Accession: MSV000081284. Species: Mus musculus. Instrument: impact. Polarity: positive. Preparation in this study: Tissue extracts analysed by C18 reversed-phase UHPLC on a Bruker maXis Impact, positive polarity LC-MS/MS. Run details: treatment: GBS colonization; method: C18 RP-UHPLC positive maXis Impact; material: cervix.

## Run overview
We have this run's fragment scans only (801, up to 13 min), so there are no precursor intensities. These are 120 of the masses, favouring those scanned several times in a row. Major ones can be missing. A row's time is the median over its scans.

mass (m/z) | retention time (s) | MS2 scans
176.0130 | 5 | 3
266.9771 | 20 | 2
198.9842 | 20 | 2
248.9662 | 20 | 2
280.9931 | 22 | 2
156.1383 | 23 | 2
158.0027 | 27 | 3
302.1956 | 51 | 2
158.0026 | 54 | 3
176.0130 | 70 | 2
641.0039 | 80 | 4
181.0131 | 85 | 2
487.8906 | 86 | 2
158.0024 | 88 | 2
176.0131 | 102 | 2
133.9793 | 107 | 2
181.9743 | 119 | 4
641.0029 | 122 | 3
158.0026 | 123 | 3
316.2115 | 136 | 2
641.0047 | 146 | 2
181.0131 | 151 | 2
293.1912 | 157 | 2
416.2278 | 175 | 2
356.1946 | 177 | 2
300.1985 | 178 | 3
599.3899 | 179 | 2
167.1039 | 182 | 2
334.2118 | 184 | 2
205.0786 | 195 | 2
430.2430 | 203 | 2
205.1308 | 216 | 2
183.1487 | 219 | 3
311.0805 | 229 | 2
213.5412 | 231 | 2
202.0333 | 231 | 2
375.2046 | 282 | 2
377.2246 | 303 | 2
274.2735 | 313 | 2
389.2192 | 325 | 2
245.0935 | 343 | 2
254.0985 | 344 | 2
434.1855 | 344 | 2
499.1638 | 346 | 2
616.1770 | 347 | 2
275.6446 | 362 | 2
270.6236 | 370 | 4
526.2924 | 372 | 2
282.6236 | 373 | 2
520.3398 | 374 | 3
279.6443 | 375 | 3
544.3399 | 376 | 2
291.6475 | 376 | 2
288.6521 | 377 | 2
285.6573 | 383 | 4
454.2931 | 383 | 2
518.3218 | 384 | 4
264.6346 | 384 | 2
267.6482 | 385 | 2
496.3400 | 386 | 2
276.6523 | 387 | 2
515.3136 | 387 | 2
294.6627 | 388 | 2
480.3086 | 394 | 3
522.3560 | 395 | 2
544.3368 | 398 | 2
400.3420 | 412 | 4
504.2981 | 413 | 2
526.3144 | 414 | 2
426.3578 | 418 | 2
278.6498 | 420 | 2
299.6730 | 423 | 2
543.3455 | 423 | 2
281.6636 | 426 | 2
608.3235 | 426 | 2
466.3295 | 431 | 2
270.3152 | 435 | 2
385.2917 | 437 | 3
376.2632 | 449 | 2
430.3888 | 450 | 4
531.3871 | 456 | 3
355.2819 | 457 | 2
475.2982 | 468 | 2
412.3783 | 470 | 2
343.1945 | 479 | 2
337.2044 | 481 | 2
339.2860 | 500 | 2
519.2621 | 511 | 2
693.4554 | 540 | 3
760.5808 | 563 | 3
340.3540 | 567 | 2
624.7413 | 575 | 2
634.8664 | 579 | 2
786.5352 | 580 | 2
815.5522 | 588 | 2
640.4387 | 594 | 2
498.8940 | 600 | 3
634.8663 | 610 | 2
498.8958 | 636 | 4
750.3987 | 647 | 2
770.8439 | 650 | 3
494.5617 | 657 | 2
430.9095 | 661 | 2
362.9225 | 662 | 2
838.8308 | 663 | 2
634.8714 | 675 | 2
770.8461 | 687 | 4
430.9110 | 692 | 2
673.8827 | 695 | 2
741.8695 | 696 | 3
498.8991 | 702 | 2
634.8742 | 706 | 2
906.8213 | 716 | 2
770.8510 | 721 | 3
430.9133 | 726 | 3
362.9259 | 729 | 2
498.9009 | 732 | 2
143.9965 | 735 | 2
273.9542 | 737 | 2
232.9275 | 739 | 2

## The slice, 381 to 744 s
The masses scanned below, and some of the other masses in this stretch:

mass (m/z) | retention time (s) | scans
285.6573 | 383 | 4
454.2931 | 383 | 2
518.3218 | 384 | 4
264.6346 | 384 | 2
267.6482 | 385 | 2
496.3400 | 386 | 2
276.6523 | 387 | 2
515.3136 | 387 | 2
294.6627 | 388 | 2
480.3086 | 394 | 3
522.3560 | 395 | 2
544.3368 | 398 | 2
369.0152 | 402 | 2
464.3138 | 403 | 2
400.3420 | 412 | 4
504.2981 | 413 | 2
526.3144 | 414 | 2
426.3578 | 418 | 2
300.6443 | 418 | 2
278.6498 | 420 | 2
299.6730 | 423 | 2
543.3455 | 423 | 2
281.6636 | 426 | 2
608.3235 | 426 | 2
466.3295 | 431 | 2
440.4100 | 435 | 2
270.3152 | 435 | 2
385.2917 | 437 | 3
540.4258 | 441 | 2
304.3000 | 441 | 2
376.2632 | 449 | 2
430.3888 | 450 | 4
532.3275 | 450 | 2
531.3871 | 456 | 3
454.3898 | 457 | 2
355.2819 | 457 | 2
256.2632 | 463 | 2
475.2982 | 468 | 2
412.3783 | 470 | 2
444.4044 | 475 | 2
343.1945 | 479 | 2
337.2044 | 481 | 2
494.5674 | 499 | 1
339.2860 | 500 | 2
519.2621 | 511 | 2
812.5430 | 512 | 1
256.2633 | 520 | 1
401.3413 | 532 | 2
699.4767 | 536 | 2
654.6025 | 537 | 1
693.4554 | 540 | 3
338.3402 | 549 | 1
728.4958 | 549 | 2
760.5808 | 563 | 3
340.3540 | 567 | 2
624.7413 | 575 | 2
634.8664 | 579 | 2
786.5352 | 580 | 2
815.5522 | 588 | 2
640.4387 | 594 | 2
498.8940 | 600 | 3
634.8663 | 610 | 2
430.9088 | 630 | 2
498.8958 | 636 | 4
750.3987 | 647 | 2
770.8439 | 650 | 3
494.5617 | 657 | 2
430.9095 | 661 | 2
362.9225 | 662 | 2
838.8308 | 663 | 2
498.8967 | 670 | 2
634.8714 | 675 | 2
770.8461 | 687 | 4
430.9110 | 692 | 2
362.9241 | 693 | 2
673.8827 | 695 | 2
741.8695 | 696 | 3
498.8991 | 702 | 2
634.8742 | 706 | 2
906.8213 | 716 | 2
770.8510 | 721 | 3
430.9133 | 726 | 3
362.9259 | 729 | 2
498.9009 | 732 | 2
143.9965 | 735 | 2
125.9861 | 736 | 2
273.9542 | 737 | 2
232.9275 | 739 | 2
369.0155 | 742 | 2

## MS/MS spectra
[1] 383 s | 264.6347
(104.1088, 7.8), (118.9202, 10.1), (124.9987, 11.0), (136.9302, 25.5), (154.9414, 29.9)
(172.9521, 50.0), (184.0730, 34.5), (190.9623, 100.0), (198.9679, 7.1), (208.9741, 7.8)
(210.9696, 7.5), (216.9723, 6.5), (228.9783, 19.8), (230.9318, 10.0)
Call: Likely inorganic or metal-containing ion.

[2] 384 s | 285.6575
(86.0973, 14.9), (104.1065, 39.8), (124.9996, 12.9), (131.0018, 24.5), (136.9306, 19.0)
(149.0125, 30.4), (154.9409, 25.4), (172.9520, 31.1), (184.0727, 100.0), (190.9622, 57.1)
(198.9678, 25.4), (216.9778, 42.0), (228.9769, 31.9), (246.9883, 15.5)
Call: Likely inorganic or metal-containing ion. This scan alone may not settle the call.

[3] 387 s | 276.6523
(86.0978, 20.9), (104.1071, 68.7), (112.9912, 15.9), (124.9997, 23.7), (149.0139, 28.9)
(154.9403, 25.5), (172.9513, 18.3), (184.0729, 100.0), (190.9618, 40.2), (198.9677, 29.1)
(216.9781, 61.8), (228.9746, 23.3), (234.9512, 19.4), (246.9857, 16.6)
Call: Likely inorganic or metal-containing ion. This scan alone may not settle the call.

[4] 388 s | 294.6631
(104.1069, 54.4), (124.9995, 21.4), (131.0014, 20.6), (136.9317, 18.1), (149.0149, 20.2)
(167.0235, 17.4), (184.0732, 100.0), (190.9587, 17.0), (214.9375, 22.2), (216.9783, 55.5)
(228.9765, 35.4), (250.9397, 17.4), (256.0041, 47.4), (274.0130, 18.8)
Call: No formula scored well. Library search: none.

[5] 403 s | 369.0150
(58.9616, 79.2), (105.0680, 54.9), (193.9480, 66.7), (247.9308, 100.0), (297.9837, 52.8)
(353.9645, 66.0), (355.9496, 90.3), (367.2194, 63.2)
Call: Likely inorganic or metal-containing ion.

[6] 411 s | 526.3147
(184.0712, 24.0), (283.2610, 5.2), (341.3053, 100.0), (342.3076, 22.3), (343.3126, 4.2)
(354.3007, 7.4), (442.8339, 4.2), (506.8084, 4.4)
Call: Composition C24H49NO9P+; not identified further. Likely class: Glycerophospholipids. This scan alone may not settle the call.
Fragment ions:
341.3053 = C21H41O3+ (loss of C3H8NO6P)
354.3007 = C21H40NO3+ (loss of C3H9O6P)

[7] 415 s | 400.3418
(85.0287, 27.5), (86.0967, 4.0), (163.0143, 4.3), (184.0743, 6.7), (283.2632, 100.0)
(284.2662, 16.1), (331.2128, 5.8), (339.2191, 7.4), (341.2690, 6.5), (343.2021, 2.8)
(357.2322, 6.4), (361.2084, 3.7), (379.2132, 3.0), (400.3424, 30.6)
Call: Composition C23H46NO4+; not identified further. This scan alone may not settle the call.
Fragment ions:
85.0287 = C4H5O2+
283.2632 = C18H35O2+ (loss of C5H11NO2)
341.2690 = C20H37O4+ (loss of C3H9N)
400.3424 = C23H46NO4+ (precursor)

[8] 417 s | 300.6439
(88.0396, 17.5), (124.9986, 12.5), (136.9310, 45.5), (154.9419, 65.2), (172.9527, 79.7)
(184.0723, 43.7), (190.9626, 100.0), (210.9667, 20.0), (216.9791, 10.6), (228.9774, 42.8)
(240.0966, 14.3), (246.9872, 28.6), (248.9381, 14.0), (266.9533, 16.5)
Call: Likely inorganic or metal-containing ion.

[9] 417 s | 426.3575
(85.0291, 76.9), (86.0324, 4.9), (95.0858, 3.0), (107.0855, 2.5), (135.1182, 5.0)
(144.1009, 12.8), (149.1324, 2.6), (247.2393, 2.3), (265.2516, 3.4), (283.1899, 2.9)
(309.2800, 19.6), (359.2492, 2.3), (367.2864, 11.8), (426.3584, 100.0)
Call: Composition C25H48NO4+; not identified further. Likely class: Fatty Acyls. This scan alone may not settle the call.
Fragment ions:
85.0291 = C4H5O2+
144.1009 = C7H14NO2+
265.2516 = C18H33O+ (loss of C7H15NO3)
426.3584 = C25H48NO4+ (precursor)

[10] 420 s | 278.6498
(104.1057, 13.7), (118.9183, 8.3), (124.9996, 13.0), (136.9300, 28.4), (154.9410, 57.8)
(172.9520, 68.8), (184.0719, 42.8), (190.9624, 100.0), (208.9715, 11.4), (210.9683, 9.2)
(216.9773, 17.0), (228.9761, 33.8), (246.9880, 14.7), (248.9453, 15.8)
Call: Likely inorganic or metal-containing ion. This scan alone may not settle the call.

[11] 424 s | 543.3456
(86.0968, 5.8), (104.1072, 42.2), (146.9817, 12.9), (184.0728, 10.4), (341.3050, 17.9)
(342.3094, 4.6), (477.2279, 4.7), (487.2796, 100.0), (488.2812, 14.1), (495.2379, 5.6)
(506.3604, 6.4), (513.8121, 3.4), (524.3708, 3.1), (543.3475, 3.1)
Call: No formula scored well. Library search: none.

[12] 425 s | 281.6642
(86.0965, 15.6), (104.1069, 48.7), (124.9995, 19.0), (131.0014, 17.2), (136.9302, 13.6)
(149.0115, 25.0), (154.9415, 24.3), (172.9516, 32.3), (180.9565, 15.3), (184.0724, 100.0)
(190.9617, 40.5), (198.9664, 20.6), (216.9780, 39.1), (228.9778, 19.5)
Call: Likely inorganic or metal-containing ion. This scan alone may not settle the call.

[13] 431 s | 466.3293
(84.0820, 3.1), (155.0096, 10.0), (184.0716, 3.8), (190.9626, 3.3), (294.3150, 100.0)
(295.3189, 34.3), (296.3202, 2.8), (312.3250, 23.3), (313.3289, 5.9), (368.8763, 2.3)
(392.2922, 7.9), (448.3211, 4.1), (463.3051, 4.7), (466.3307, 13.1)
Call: Probably LPE O-18:1, C23H48NO6P, as [M+H]+. This scan alone may not settle the call.
Fragment ions:
155.0096 = C3H8O5P+
294.3150 = C20H40N+ (loss of C3H9O6P)
312.3250 = C20H42NO+ (loss of C3H7O5P)
392.2922 = C20H43NO4P+ (loss of C3H6O2)
466.3307 = C23H49NO6P+ (precursor)

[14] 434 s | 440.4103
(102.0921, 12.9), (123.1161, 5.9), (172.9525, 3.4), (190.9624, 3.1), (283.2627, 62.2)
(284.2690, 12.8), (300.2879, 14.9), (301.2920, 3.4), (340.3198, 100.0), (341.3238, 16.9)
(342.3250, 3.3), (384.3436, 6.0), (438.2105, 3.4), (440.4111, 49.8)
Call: Ion C27H54NO3+, likely [M+H]+ of C27H53NO3; structure open. This scan alone may not settle the call.
Fragment ions:
102.0921 = C5H12NO+
123.1161 = C9H15+
283.2627 = C18H35O2+ (loss of C9H19NO)
340.3198 = C21H42NO2+ (loss of C6H12O)
440.4111 = C27H54NO3+ (precursor)
Possible structures for C27H53NO3 [M+H]+ (probability):
0.18 CCCCCCCCCCCCCCCC(=O)OCCN1C(C)(C)CC(O)CC1(C)C (in silico)
0.82 other

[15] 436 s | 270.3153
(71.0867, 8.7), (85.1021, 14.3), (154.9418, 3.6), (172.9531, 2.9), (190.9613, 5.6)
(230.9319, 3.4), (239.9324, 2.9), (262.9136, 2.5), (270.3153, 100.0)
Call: Composition C18H40N+; not identified further. This scan alone may not settle the call.

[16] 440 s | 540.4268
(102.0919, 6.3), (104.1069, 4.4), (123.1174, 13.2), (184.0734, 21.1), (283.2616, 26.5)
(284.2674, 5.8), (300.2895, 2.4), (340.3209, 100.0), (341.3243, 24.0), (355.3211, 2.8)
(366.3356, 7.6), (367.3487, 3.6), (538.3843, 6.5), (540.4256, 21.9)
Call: Ion C31H58NO6+, likely [M+H]+ of C31H57NO6; structure open. Likely class: Fatty Acyls. This scan alone may not settle the call.
Fragment ions:
102.0919 = C5H12NO+
104.1069 = C5H14NO+
123.1174 = C9H15+
283.2616 = C18H35O2+
340.3209 = C21H42NO2+
366.3356 = C23H44NO2+ (loss of C8H14O4)
540.4256 = C31H58NO6+ (precursor)
Possible structures for C31H57NO6 [M+H]+ (probability):
0.18 CCCCCCCCCCCCCCCC(=O)OCCN1C(C)(C)CC(OC(=O)CCC(=O)O)CC1(C)C (in silico)
0.82 other

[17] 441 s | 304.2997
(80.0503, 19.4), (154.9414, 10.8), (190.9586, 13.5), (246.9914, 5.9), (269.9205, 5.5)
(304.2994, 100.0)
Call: Ion formula probably C21H38N+.

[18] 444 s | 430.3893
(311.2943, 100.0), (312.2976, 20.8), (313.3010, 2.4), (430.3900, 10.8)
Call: Tentatively bis(2-hydroxyethyl)-methyl-(2-octadecanoyloxyethyl)azanium, CCCCCCCCCCCCCCCCCC(=O)OCC[N+](C)(CCO)CCO or a related isomer (C25H52NO4, [M]+).
Fragment ions:
311.2943 = C20H39O2+ (loss of C5H13NO2)
430.3900 = C25H52NO4+ (precursor)

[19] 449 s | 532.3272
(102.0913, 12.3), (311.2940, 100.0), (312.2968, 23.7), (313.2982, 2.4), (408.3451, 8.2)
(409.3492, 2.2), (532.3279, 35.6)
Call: Formula candidates: C30H46NO7+ 0.66. If right, neutral C30H45NO7, [M+H]+. Under C30H46NO7+: assigned product ions: 311.2940 C20H39O2+, 102.0913 C5H12NO+. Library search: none.

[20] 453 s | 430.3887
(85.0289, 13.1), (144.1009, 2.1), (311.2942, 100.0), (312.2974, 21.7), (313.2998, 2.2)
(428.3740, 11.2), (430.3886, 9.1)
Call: Ion formula probably C25H52NO4+.
Fragment ions:
85.0289 = C4H5O2+
311.2942 = C20H39O2+ (loss of C5H13NO2)
430.3886 = C25H52NO4+ (precursor)
Possible structures for C25H52NO4 [M]+ (probability):
0.21 bis(2-hydroxyethyl)-methyl-(2-octadecanoyloxyethyl)azanium, CCCCCCCCCCCCCCCCCC(=O)OCC[N+](C)(CCO)CCO
0.79 other

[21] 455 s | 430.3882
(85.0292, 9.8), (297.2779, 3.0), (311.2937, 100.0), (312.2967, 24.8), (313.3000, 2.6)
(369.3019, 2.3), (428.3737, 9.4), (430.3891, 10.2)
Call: Ion formula probably C25H52NO4+.
Fragment ions:
85.0292 = C4H5O2+
311.2937 = C20H39O2+ (loss of C5H13NO2)
430.3891 = C25H52NO4+ (precursor)
Possible structures for C25H52NO4 [M]+ (probability):
0.21 bis(2-hydroxyethyl)-methyl-(2-octadecanoyloxyethyl)azanium, CCCCCCCCCCCCCCCCCC(=O)OCC[N+](C)(CCO)CCO
0.79 other

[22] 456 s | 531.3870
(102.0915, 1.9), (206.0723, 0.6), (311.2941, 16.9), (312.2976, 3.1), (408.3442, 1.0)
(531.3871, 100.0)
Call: Ion C27H56NaO8+, likely [M+Na]+ of C27H56O8; structure open. Another ion of the same compound would help confirm this.
Fragment ions:
311.2941 = C20H39O2+
531.3871 = C27H56NaO8+ (precursor)

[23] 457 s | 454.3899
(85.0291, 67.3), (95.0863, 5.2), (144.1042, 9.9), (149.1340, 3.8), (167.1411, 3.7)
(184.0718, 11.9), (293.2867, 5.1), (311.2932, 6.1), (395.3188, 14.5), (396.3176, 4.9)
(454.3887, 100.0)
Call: Composition C27H52NO4+; not identified further. This scan alone may not settle the call.
Fragment ions:
85.0291 = C4H5O2+
95.0863 = C7H11+
311.2932 = C20H39O2+ (loss of C7H13NO2)
454.3887 = C27H52NO4+ (precursor)

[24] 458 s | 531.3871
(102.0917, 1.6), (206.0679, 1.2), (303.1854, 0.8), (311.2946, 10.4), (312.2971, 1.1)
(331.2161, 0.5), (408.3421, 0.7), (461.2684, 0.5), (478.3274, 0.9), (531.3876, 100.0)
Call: Ion formula probably C27H56NaO8+. Likely class: Organooxygen compounds. Another ion of the same compound would help confirm this.
Fragment ions:
311.2946 = C20H39O2+
531.3876 = C27H56NaO8+ (precursor)

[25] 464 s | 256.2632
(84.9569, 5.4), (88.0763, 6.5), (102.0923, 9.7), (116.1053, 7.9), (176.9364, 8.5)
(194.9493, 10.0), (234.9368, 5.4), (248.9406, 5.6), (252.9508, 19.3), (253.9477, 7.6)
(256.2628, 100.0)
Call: Composition C16H34NO+; not identified further. This scan alone may not settle the call.

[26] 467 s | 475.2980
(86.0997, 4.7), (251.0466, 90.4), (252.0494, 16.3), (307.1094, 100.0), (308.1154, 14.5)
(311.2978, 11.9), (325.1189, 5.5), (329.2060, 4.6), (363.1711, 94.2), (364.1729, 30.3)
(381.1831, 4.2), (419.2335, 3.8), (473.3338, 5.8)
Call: Ion C28H44O4P+, likely [M+H]+ of C28H43O4P; structure open. Likely class: Organic phosphoric acids and derivatives.
Fragment ions:
251.0466 = C12H12O4P+
307.1094 = C16H20O4P+ (loss of C12H24)
363.1711 = C20H28O4P+ (loss of C8H16)

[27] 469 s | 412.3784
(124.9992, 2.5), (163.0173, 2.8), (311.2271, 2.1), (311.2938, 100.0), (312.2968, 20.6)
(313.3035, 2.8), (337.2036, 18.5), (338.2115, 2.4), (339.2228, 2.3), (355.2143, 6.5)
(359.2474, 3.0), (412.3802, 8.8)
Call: Ion formula probably C25H50NO3+. Another ion of the same compound would help confirm this.
Fragment ions:
311.2938 = C20H39O2+ (loss of C5H11NO)
412.3802 = C25H50NO3+ (precursor)

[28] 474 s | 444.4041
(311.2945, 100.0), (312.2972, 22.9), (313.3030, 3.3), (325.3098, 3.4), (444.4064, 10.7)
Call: Ion formula probably C26H54NO4+.
Fragment ions:
311.2945 = C20H39O2+ (loss of C6H15NO2)
444.4064 = C26H54NO4+ (precursor)
Possible structures for C26H54NO4 [M]+ (probability):
0.11 CCCCCCCCCCCCCCCCCC(=O)OCC[N+](C)(C)CCOCCO (in silico)
0.89 other

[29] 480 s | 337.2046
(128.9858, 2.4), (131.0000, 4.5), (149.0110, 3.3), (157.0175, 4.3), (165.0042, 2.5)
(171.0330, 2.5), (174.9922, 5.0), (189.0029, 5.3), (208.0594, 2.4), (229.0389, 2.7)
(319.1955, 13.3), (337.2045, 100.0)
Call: Ion formula probably C19H30ClN2O+. This scan alone may not settle the call.

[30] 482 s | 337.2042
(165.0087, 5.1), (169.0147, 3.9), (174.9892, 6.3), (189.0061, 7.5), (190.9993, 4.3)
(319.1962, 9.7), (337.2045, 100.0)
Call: Ion formula probably C19H30ClN2O+. This scan alone may not settle the call.

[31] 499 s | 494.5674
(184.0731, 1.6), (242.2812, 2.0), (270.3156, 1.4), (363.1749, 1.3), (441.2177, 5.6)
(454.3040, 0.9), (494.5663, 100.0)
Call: Ion formula probably C34H72N+. This scan alone may not settle the call.

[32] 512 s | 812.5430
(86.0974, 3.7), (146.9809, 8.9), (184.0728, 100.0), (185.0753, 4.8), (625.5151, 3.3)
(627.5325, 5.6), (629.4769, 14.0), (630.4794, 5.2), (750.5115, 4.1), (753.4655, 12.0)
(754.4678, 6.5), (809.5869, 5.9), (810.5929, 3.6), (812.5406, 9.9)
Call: Ion formula probably C44H79NO10P+. Likely class: Glycerophospholipids. This scan alone may not settle the call.
Fragment ions:
184.0728 = C5H15NO4P+
627.5325 = C41H71O4+ (loss of C3H8NO6P)
629.4769 = C39H65O6+ (loss of C5H14NO4P)
812.5406 = C44H79NO10P+ (precursor)

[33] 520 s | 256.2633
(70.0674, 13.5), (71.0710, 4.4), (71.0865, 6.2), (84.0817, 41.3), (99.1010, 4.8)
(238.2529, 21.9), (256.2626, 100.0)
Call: Composition C16H34NO+; not identified further. This scan alone may not settle the call.

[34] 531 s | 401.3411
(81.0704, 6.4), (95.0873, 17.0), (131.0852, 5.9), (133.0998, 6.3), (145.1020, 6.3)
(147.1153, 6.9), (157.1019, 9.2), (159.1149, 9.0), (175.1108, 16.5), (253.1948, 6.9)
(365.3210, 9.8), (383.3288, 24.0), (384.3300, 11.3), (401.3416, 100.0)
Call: Composition C27H45O2+; not identified further.

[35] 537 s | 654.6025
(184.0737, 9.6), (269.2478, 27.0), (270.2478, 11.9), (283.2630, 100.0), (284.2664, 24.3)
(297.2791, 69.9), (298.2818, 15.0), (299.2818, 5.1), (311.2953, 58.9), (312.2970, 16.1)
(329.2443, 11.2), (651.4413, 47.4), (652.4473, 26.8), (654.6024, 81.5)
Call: Ion formula probably C40H80NO5+.

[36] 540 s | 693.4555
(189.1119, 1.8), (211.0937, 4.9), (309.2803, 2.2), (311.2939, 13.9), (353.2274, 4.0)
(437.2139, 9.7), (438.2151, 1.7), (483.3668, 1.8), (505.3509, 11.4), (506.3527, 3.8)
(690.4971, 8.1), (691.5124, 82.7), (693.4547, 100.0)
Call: Ion formula probably C37H66NaO10+. This scan alone may not settle the call.

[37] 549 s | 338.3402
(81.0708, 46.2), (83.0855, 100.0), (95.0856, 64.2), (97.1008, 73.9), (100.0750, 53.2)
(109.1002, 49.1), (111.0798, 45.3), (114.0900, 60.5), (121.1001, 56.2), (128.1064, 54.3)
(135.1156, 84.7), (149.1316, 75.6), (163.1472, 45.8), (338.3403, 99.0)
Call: Ion C22H44NO+, likely [M+H]+ of C22H43NO; structure open.
Fragment ions:
83.0855 = C6H11+
95.0856 = C7H11+
97.1008 = C7H13+
100.0750 = C5H10NO+
109.1002 = C8H13+
111.0798 = C7H11O+
121.1001 = C9H13+
128.1064 = C7H14NO+
135.1156 = C10H15+
149.1316 = C11H17+
163.1472 = C12H19+
338.3403 = C22H44NO+ (precursor)

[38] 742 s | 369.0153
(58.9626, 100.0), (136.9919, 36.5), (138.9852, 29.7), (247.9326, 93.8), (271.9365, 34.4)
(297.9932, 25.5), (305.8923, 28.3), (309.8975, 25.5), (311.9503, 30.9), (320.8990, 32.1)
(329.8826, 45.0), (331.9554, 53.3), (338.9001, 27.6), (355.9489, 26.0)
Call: Likely inorganic or metal-containing ion.

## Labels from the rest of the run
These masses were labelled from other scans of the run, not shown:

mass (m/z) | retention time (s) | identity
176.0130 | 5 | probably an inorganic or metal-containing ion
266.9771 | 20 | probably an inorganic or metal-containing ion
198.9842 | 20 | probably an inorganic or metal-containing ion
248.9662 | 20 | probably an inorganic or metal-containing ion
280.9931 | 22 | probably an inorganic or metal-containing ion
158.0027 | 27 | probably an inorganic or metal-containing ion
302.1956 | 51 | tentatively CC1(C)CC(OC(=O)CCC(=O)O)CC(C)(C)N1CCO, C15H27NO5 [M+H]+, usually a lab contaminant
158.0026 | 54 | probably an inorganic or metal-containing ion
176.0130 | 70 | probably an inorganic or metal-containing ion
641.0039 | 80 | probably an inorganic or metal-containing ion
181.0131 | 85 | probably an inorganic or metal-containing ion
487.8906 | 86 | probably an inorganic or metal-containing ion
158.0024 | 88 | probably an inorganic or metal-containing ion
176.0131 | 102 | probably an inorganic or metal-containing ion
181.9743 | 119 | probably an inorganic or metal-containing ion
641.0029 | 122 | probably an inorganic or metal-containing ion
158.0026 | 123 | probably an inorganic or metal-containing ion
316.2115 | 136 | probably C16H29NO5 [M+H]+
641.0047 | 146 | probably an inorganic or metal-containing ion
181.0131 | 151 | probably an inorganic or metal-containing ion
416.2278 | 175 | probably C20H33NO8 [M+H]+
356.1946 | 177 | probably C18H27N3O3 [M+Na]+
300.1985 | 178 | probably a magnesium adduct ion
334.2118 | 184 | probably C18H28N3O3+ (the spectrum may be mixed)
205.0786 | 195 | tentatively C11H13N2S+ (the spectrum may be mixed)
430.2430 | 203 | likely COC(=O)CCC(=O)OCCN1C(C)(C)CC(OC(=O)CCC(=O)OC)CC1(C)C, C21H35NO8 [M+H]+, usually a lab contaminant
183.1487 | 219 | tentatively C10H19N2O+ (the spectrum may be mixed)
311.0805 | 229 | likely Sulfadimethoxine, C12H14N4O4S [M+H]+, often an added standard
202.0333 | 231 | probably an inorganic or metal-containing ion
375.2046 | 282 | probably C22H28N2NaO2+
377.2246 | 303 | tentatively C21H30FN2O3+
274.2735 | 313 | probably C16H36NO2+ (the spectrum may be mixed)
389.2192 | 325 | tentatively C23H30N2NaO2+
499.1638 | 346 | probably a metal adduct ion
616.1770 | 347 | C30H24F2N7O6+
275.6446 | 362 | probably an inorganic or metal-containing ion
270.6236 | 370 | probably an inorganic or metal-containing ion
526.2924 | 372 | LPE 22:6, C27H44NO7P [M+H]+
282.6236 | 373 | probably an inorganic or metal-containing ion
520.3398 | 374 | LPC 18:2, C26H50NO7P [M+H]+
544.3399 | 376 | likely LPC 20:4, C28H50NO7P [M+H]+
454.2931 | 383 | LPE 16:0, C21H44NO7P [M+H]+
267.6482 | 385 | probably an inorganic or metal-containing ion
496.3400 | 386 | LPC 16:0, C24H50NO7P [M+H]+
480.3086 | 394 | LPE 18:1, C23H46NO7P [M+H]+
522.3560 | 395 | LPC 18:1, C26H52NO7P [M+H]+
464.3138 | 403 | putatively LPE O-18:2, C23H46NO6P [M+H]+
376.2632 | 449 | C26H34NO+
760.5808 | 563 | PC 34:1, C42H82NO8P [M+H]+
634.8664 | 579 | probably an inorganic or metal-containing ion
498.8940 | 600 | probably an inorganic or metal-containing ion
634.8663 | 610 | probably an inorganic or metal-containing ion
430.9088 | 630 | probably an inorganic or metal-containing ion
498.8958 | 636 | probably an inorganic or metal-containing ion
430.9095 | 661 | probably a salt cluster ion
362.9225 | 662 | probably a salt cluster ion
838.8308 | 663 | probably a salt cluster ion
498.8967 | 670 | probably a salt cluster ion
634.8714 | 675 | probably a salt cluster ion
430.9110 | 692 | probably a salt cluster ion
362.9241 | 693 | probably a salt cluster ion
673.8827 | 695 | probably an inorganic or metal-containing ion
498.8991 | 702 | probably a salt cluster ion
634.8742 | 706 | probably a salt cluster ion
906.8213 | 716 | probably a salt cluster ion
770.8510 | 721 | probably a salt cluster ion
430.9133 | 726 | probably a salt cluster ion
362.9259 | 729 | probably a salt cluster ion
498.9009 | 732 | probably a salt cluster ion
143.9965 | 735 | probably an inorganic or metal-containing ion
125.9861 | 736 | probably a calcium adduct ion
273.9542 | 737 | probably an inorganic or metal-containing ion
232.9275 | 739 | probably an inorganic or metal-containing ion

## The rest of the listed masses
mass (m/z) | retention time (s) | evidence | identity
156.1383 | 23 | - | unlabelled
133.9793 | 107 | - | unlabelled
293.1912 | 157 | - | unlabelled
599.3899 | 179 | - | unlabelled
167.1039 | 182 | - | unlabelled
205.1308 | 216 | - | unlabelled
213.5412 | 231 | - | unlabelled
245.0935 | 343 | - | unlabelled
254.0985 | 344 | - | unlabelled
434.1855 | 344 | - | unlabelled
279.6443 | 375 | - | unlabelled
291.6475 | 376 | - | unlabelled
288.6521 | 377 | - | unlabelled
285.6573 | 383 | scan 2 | probably an inorganic or metal-containing ion
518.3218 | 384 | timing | probably [M+Na]+ of the molecule that gives 496.3400 (LPC 16:0)
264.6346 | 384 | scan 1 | probably an inorganic or metal-containing ion
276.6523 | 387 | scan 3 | probably an inorganic or metal-containing ion
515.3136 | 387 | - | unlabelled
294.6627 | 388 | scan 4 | unlabelled
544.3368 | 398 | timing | probably [M+Na]+ of the molecule that gives 522.3560 (LPC 18:1)
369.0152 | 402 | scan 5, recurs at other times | probably an inorganic or metal-containing ion (perhaps background, or a peak's tail)
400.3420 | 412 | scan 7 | probably C23H46NO4+
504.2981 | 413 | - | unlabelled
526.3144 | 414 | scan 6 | probably C24H49NO9P+
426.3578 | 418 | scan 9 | probably C25H48NO4+
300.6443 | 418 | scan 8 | probably an inorganic or metal-containing ion
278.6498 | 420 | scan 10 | probably an inorganic or metal-containing ion
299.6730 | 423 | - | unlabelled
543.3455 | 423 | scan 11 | unlabelled
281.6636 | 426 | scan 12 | probably an inorganic or metal-containing ion
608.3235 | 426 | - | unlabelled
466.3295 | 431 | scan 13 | likely LPE O-18:1, C23H48NO6P [M+H]+
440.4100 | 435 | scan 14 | probably C27H53NO3 [M+H]+
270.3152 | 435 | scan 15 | probably C18H40N+
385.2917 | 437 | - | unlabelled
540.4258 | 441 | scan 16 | probably C31H57NO6 [M+H]+
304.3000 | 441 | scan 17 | tentatively C21H38N+
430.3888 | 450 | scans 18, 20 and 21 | tentatively bis(2-hydroxyethyl)-methyl-(2-octadecanoyloxyethyl)azanium or an isomer, C25H52NO4 [M]+, usually a lab contaminant
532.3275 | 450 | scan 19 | unlabelled
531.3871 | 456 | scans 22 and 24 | probably C27H56O8 [M+Na]+
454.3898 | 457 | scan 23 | probably C27H52NO4+
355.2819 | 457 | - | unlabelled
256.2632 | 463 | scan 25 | probably C16H34NO+
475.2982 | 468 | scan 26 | probably C28H43O4P [M+H]+
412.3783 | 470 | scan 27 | tentatively C25H50NO3+
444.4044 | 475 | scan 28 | tentatively C26H54NO4+
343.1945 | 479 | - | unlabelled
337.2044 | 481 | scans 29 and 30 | tentatively C19H30ClN2O+
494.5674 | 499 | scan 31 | tentatively C34H72N+
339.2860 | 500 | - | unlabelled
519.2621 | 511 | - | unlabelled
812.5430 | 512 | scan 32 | tentatively C44H79NO10P+
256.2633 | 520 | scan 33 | probably C16H34NO+
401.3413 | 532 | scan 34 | probably C27H45O2+
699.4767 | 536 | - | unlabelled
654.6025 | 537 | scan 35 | tentatively C40H80NO5+
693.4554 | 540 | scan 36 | tentatively C37H66NaO10+
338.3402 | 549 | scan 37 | probably C22H43NO [M+H]+
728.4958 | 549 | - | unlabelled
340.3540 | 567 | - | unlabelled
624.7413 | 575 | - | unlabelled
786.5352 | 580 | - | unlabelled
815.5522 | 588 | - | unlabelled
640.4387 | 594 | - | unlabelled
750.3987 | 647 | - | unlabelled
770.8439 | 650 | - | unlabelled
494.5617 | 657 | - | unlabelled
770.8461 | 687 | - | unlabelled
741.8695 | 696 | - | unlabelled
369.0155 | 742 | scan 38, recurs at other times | probably an inorganic or metal-containing ion (perhaps background, or a peak's tail)

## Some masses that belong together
- At 386 s, 2 masses probably come from one molecule, LPC 16:0 (C24H50NO7P): 496.3400 [M+H]+ and 518.3218 [M+Na]+.
- At 395 s, 2 masses probably come from one molecule, LPC 18:1 (C26H52NO7P): 522.3560 [M+H]+ and 544.3368 [M+Na]+.